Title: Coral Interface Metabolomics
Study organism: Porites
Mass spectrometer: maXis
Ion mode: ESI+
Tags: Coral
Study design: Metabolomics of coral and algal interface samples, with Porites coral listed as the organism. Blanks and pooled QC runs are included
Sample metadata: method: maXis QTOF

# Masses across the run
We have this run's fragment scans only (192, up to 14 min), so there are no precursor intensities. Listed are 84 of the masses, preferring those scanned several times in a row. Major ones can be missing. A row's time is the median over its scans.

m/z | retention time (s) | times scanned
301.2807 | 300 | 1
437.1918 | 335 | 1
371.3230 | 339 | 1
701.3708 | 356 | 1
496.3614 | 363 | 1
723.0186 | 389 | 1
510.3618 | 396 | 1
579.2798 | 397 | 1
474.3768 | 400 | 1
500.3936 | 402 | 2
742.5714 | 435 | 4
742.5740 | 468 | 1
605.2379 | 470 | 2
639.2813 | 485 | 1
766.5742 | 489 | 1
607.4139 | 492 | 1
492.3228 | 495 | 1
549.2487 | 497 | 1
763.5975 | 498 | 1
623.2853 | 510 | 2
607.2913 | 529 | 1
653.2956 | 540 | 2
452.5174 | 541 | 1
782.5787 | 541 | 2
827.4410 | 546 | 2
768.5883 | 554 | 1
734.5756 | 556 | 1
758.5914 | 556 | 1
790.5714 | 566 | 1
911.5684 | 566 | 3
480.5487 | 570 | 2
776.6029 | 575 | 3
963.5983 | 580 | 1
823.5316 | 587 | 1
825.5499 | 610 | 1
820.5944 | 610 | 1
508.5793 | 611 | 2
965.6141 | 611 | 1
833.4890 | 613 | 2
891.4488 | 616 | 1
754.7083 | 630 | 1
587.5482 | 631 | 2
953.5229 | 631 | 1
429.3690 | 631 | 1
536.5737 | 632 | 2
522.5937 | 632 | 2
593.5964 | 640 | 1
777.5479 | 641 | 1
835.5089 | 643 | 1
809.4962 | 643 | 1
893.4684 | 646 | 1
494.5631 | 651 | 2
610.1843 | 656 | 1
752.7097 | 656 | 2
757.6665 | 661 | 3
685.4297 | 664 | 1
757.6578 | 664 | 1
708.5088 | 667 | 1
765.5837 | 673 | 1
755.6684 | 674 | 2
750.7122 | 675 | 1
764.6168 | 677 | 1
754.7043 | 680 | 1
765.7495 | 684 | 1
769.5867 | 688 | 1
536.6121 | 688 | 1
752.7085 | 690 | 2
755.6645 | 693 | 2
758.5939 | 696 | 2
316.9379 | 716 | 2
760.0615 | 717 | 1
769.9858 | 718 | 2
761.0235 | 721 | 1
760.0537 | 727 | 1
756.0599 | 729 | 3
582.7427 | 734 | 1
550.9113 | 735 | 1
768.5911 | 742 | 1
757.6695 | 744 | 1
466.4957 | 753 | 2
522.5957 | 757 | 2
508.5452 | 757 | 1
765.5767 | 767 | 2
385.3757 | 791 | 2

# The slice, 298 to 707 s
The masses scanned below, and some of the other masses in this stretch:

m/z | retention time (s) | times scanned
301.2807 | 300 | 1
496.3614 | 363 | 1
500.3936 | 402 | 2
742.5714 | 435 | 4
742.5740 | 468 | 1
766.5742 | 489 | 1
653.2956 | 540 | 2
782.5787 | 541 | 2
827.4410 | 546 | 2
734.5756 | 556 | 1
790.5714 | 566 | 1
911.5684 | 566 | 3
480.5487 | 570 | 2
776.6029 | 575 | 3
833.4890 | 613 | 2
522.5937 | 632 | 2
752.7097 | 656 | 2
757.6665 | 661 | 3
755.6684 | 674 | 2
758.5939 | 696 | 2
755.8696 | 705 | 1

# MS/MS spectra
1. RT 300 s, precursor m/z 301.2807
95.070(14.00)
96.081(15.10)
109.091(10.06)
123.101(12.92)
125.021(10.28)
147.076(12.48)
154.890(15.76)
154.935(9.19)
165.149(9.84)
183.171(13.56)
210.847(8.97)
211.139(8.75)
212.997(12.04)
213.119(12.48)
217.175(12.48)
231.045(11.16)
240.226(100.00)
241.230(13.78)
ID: By mass alone: 96.081 C6H10N+. No formula scored well. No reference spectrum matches.

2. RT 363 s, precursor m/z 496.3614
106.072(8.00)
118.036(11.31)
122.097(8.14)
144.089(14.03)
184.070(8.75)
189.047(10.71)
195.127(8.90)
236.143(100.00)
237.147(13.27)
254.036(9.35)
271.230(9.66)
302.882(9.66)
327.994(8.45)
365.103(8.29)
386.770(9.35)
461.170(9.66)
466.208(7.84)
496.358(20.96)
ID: By mass alone: 122.097 C8H12N+. No formula scored well. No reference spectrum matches.

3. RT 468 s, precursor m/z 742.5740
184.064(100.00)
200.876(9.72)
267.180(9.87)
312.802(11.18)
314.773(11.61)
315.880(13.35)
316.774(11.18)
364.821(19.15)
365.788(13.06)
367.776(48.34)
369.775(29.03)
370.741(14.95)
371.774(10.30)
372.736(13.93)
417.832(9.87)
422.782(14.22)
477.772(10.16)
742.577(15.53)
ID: Best ion formula, uncertain: C42H81NO7P+. Much of the strong signal is not assigned to this ion.

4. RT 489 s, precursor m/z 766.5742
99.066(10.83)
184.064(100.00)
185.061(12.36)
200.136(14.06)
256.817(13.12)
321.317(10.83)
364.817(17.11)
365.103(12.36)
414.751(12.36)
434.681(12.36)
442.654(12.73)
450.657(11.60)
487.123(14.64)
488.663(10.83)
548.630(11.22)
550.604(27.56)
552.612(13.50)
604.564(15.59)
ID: Tentatively the lipid PC 36:3 (C44H82NO8P, [M+H-H2O]+).

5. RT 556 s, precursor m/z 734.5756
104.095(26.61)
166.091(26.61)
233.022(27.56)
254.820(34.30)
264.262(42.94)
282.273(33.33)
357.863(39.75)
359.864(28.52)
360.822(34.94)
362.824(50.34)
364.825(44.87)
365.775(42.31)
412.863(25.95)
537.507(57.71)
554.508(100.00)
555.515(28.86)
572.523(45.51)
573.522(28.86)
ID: Probably HexCer 34:0;O4, C40H79NO10, as [M+H]+. Much of the strong signal is not assigned to this ion.

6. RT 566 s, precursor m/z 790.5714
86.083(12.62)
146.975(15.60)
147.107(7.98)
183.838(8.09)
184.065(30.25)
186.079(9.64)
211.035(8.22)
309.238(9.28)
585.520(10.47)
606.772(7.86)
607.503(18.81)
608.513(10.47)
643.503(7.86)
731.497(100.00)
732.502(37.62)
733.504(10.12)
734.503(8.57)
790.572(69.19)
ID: Tentatively the lipid PC O-36:4 (C44H82NO7P, [M+Na]+).
Annotated peaks: m/z 211.035 C4H13NaO6P+ | m/z 585.520 C37H70NaO3+ | m/z 608.513 C35H72NNaO3P+ | m/z 731.497 C41H73NaO7P+ (C3H9N lost) | m/z 790.572 precursor

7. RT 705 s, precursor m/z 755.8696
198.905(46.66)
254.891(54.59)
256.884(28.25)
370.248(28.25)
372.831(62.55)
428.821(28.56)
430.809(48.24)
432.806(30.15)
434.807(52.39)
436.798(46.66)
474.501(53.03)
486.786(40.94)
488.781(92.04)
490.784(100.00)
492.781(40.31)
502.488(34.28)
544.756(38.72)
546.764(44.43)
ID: No formula scored well. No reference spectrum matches.

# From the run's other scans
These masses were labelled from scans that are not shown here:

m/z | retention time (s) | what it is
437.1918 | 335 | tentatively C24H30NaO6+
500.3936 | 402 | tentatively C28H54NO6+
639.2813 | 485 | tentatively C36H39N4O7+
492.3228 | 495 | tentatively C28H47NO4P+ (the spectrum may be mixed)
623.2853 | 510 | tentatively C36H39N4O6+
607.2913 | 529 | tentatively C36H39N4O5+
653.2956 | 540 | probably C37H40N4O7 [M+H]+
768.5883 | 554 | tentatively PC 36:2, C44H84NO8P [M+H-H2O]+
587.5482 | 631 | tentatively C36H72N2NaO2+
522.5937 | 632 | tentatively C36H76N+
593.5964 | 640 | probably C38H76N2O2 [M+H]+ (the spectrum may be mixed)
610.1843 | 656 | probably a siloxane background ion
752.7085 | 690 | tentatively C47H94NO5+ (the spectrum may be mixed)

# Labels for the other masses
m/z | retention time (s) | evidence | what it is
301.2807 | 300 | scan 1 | not assigned
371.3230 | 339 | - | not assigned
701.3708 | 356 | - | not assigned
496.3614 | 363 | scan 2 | not assigned
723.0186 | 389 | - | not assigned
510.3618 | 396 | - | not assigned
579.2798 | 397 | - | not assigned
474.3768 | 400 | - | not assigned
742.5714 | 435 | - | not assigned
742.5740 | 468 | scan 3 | tentatively C42H81NO7P+ (the spectrum may be mixed)
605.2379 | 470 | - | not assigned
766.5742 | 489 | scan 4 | tentatively PC 36:3, C44H82NO8P [M+H-H2O]+
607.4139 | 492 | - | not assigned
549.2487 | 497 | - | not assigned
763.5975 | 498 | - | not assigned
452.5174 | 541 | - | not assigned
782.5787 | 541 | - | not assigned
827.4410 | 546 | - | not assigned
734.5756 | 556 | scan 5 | likely HexCer 34:0;O4, C40H79NO10 [M+H]+ (the spectrum may be mixed)
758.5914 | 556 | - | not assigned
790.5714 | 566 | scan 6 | tentatively PC O-36:4, C44H82NO7P [M+Na]+
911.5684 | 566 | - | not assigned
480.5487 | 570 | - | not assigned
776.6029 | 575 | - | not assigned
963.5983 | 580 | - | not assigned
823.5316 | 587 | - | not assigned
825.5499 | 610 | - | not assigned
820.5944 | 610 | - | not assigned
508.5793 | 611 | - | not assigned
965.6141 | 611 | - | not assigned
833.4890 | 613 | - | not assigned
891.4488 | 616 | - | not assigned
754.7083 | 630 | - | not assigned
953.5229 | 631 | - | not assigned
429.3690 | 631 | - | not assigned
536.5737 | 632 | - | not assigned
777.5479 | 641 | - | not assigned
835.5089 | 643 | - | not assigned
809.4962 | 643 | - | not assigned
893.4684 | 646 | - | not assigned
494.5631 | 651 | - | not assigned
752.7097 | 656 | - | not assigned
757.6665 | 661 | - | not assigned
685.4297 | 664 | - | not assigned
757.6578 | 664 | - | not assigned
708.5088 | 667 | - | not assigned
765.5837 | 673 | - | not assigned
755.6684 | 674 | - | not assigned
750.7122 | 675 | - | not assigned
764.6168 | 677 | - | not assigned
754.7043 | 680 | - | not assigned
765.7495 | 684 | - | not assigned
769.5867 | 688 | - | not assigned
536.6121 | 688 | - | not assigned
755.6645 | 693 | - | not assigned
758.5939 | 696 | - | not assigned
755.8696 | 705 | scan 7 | not assigned
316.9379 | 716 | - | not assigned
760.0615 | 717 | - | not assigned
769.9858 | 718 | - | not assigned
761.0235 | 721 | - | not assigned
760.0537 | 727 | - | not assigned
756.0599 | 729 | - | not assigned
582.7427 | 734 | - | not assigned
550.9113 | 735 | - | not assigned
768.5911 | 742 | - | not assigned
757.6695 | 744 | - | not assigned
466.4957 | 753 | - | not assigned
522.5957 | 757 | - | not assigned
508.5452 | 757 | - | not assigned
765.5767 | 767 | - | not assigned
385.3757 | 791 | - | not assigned